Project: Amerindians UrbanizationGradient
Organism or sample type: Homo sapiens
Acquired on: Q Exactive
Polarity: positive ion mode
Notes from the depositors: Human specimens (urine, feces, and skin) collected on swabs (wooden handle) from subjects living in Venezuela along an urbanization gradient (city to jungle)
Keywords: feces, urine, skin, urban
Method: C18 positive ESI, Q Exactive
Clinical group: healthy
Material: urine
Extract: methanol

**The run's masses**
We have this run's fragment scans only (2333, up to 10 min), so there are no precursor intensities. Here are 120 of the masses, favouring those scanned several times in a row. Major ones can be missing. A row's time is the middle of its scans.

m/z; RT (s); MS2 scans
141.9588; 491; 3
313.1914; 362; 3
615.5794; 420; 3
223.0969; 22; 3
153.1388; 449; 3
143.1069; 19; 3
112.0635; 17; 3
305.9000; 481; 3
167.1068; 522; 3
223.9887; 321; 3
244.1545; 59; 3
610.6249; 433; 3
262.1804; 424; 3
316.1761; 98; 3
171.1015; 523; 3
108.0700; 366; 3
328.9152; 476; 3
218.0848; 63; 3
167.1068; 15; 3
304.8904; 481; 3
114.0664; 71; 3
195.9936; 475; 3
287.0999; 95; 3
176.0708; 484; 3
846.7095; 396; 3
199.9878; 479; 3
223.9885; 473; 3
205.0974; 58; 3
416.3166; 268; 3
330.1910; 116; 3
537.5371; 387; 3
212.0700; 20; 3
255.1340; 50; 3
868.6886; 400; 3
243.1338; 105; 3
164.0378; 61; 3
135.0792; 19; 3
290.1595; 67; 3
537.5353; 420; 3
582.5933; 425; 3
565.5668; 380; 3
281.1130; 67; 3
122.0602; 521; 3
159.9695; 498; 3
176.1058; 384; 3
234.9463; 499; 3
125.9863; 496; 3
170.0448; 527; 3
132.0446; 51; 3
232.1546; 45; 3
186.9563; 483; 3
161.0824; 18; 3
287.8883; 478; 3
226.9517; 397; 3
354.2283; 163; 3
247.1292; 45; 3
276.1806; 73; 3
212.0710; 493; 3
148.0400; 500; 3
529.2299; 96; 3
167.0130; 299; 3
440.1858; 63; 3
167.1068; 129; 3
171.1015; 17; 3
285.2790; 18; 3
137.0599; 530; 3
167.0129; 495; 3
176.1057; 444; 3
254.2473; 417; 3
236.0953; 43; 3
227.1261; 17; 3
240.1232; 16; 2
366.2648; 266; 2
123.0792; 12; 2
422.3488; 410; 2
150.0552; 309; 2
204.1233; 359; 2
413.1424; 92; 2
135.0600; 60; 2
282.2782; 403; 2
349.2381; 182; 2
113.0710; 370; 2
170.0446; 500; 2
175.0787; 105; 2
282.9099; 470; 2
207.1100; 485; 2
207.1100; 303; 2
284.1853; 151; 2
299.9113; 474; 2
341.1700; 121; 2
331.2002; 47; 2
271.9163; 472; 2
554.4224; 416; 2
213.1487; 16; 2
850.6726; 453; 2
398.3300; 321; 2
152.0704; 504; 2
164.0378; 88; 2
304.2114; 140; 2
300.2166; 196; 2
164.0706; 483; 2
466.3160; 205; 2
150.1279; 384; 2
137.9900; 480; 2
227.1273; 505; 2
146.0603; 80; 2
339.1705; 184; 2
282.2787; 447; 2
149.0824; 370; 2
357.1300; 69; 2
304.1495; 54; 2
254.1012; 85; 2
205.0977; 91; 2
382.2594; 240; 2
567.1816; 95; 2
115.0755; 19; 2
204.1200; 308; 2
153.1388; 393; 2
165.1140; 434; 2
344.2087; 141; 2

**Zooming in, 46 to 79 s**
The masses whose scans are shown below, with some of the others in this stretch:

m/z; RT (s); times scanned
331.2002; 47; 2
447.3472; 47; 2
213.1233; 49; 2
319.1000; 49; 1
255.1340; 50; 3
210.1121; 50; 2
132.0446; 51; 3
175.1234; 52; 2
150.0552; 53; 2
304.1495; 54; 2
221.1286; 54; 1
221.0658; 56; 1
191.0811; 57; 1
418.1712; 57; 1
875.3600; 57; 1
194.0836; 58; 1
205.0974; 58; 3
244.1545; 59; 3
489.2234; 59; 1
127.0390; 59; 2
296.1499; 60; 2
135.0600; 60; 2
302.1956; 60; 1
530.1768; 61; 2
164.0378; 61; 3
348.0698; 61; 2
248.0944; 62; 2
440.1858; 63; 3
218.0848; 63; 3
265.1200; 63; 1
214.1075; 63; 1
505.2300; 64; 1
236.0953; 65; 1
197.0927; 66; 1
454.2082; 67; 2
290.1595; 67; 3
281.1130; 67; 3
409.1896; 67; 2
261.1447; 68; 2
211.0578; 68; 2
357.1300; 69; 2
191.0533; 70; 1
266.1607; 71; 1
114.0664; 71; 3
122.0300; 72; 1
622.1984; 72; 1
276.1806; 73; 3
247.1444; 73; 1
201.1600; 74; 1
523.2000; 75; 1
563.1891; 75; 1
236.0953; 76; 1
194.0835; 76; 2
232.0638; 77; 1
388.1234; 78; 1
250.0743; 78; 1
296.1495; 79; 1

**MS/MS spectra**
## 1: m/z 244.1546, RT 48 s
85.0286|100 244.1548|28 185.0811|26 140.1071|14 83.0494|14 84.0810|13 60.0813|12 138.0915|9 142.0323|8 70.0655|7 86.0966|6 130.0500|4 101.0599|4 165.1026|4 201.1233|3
Lipid: CAR 5:1 (C12H21NO4, [M+H]+).

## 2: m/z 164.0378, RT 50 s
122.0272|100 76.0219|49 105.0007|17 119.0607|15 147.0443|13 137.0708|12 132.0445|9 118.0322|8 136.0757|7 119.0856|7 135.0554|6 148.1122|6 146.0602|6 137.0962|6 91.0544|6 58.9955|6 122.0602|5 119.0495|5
Mass differences fit C2H2O to 122.0272. Tentatively N-acetyl-l-cysteine, CC(=O)NC(CS)C(=O)O or a related isomer (C5H9NO3S, [M+H]+). Class: Carboxylic acids and derivatives.
Ranked candidates for C5H9NO3S [M+H]+:
  N-acetyl-l-cysteine, CC(=O)NC(CS)C(=O)O, p=41%
  something else, p=59%

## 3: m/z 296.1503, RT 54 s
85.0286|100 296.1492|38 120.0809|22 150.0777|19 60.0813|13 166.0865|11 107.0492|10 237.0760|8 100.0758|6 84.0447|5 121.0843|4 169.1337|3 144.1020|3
Ion C15H22NO5+, likely [M+H]+ of C15H21NO5; structure open.
Ranked candidates for C15H21NO5 [M+H]+:
  4-hydroxyphenylacetoylcarnitine, C[N+](C)(C)CC(CC(=O)[O-])OC(=O)Cc1ccc(O)cc1, p=26%
  something else, p=74%

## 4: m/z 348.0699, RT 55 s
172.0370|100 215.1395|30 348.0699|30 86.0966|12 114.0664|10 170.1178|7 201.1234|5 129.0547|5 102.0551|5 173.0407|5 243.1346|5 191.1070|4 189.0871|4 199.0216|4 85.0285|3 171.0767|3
Mass differences fit C6H8O6 to 172.0370. Ion C14H15NNaO8+, likely [M+Na]+ of C14H15NO8; structure open. A better scan would help confirm this.
Ranked candidates for C14H15NO8 [M+Na]+:
  Dihyroxy-1H-indole glucuronide I, O=C(O)C1OC(Oc2cc3[nH]ccc3cc2O)C(O)C(O)C1O, p=6%
  O=C1Nc2ccccc2C1OC1OC(C(=O)O)C(O)C(O)C1O (in silico), p=4%
  something else, p=90%

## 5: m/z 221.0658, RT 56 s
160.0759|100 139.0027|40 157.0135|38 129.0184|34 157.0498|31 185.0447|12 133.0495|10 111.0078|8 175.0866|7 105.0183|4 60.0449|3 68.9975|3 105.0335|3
Mass differences fit 2 H2O to 185.0447, CH2O2 + H2O to 157.0498. Ion C8H13O7+, likely [M+H]+ of C8H12O7; structure open.
Ranked candidates for C8H12O7 [M+H]+:
  Citronensauredimethylester, COC(=O)CC(O)(CC(=O)OC)C(=O)O, p=4%
  2-(2-ethoxy-2-oxoethyl)-2-hydroxybutanedioic acid, CCOC(=O)CC(O)(CC(=O)O)C(=O)O, p=4%
  3-ethoxycarbonyl-3-hydroxypentanedioic acid, CCOC(=O)C(O)(CC(=O)O)CC(=O)O, p=3%
  something else, p=89%

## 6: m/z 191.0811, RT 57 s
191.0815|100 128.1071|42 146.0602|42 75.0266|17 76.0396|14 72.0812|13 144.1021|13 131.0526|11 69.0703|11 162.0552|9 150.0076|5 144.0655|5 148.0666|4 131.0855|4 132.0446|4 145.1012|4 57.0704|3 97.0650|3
Mass differences fit CH3NO to 146.0602. Ion formula C10H11N2O2+; adduct and structure open. A better scan would help confirm this.

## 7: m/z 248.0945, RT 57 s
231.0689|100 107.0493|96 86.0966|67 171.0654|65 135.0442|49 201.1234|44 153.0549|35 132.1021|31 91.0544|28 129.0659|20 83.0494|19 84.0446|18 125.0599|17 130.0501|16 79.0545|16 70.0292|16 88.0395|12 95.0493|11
Ion formula C10H18NO4S+; adduct and structure open.

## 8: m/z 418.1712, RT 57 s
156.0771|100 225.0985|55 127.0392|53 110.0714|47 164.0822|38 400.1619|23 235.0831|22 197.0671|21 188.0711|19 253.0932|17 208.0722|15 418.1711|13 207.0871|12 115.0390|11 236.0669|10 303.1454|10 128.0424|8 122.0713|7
Mass differences fit H2O to 400.1619. Tentatively NC(CC(=O)O)C(=O)NC(Cc1cnc[nH]1)C(=O)NC(Cc1ccccc1)C(=O)O or a related isomer (C19H23N5O6, [M+H]+).
Ranked candidates for C19H23N5O6 [M+H]+:
  NC(CC(=O)O)C(=O)NC(Cc1cnc[nH]1)C(=O)NC(Cc1ccccc1)C(=O)O, p=35%
  NC(CC(=O)O)C(=O)NC(Cc1ccccc1)C(=O)NC(Cc1cnc[nH]1)C(=O)O, p=5%
  something else, p=60%

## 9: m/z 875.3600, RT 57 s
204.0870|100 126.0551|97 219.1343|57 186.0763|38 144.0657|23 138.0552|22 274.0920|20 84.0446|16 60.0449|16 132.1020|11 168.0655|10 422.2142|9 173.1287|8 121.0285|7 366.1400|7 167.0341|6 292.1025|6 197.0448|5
Tentative composition C34H59N4O22+.

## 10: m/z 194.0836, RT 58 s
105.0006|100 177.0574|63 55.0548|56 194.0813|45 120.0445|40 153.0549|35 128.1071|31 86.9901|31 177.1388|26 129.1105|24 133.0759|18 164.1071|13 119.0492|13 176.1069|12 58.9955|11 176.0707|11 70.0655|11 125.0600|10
Mass differences fit NH3 to 177.0574. Tentative composition C7H16NO3S+.

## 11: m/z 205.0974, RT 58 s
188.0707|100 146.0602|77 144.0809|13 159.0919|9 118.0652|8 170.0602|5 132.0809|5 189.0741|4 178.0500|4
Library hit: Tryptophan; C11H12N2O2; [M+H]+; NC(Cc1c[nH]c2ccccc12)C(=O)O. Could also be O=C(O)CNCc1c[nH]c2ccccc12.

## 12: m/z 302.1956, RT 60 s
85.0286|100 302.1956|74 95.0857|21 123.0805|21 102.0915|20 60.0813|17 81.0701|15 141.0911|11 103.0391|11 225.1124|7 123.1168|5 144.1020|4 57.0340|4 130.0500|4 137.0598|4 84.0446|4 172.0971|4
Lipid: CAR 8:1;O (C15H27NO5, [M+H]+).

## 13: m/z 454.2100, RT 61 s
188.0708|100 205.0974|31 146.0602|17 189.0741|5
No annotation.

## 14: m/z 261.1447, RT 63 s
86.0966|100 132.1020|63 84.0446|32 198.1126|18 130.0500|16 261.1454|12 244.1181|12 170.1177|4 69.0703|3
Putatively gamma-Glutamylleucine (C11H20N2O5, [M+H]+): CC(C)CC(N=C(O)CCC(N)C(=O)O)C(=O)O Regioisomers cannot be ruled out by MS2.

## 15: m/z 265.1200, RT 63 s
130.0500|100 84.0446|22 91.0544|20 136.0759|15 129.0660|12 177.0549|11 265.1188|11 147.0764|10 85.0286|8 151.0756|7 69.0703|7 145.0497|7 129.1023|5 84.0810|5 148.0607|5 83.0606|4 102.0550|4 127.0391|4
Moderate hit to Phenylacetylglutamine, NC(=O)CCC(NC(=O)Cc1ccccc1)C(=O)O; C13H16N2O4 as [M+H]+. The formula is firmer than the structure.

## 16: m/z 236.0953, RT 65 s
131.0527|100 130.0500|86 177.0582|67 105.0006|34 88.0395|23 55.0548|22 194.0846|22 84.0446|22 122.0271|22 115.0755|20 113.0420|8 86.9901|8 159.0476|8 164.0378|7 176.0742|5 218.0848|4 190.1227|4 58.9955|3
Ion C9H18NO4S+, likely [M+H]+ of C9H17NO4S; structure open. Class: Carboxylic acids and derivatives.
Ranked candidates for C9H17NO4S [M+H]+:
  2-acetamido-3-(4-hydroxybutan-2-ylsulfanyl)propanoic acid, CC(=O)NC(CSC(C)CCO)C(=O)O, p=12%
  CC(=O)NC(CSCC(C)CO)C(=O)O, p=5%
  something else, p=83%

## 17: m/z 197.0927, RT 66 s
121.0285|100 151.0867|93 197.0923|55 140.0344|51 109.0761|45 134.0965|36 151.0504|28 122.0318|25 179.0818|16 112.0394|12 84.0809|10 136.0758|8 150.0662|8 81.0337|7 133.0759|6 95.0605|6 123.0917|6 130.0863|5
Ion formula C9H13N2O3+; adduct and structure open.

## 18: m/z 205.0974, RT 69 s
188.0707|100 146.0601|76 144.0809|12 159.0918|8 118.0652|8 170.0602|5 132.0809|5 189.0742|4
Neutral formula C11H12N2O2 ([M+H]+); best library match Tryptophan, SMILES NC(Cc1c[nH]c2ccccc12)C(=O)O. The isomer O=C(O)CNCc1c[nH]c2ccccc12 fits about as well.

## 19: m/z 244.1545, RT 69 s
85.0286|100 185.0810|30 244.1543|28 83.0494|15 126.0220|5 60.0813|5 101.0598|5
Ion formula C12H22NO4+; adduct and structure open.

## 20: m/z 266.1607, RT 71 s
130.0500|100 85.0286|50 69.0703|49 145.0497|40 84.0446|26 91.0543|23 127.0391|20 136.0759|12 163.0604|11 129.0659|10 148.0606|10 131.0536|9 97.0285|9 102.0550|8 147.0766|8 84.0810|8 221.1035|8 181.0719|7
Ion formula C11H24NO6+; adduct and structure open.

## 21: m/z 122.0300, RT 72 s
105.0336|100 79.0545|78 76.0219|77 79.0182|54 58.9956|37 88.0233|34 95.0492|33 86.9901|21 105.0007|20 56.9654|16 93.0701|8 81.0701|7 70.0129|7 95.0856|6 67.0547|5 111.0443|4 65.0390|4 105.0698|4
Unassigned.

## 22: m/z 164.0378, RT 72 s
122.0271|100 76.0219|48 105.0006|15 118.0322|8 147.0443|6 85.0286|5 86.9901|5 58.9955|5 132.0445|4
Neutral formula C5H9NO3S ([M+H]+); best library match N-acetyl-l-cysteine, SMILES CC(=O)NC(CS)C(=O)O.

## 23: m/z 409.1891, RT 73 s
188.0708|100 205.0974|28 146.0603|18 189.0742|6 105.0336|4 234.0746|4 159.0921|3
Ion formula C22H25N4O4+; adduct and structure open.

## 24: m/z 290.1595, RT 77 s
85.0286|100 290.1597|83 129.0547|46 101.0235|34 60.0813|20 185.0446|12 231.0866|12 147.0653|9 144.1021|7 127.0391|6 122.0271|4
CAR 6:1;O2, C13H23NO6, [M+H]+; acylcarnitine by its class-specific fragments.

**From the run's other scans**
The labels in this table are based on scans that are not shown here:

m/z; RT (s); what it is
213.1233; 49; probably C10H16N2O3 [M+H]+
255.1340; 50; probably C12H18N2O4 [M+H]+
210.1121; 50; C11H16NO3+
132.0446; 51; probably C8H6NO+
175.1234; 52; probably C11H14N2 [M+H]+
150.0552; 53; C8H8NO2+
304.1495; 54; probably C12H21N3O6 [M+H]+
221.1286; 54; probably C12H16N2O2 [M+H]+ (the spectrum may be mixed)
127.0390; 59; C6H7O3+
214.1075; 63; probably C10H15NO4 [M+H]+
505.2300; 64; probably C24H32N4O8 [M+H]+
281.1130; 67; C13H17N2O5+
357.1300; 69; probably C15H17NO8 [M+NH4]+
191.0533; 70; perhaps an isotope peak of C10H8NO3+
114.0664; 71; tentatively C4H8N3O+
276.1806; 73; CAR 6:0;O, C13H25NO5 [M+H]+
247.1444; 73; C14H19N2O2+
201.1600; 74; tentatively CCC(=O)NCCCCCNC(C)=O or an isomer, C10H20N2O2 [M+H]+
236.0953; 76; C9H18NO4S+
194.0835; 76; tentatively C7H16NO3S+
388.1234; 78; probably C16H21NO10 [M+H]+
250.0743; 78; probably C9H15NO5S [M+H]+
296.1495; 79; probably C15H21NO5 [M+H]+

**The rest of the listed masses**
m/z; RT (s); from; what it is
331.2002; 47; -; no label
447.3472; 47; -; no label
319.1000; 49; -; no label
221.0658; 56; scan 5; probably C8H12O7 [M+H]+
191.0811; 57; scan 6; probably C10H11N2O2+
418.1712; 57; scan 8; tentatively NC(CC(=O)O)C(=O)NC(Cc1cnc[nH]1)C(=O)NC(Cc1ccccc1)C(=O)O or an isomer, C19H23N5O6 [M+H]+
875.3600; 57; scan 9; tentatively C34H59N4O22+
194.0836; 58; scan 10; tentatively C7H16NO3S+
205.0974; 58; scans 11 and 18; putatively Tryptophan or an isomer, C11H12N2O2 [M+H]+
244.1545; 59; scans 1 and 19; CAR 5:1, C12H21NO4 [M+H]+
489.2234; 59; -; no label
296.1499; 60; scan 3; probably C15H21NO5 [M+H]+
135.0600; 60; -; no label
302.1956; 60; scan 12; CAR 8:1;O, C15H27NO5 [M+H]+
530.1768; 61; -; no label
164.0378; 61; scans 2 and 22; putatively N-acetyl-l-cysteine, C5H9NO3S [M+H]+
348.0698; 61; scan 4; probably C14H15NO8 [M+Na]+
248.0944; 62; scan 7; C10H18NO4S+
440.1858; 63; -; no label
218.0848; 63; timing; probably [M+H-H2O]+ of the molecule that gives 236.0953 (C9H17NO4S)
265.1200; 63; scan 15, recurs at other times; tentatively Phenylacetylglutamine or an isomer, C13H16N2O4 [M+H]+ (perhaps background, or a peak's tail)
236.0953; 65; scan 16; probably C9H17NO4S [M+H]+
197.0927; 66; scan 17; C9H13N2O3+
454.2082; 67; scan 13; no label
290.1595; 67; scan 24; CAR 6:1;O2, C13H23NO6 [M+H]+
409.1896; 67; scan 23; C22H25N4O4+
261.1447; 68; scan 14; putatively gamma-Glutamylleucine or an isomer, C11H20N2O5 [M+H]+
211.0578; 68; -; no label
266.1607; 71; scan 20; C11H24NO6+
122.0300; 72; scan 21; no label
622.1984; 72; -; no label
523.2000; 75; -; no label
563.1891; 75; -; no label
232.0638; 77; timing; probably [M+H-H2O]+ of the molecule that gives 250.0743 (C9H15NO5S)

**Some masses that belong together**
- At 65 s, 2 masses probably come from one molecule, C9H17NO4S: 236.0953 [M+H]+ and 218.0848 [M+H-H2O]+.
- At 78 s, 2 masses probably come from one molecule, C9H15NO5S: 250.0743 [M+H]+ and 232.0638 [M+H-H2O]+.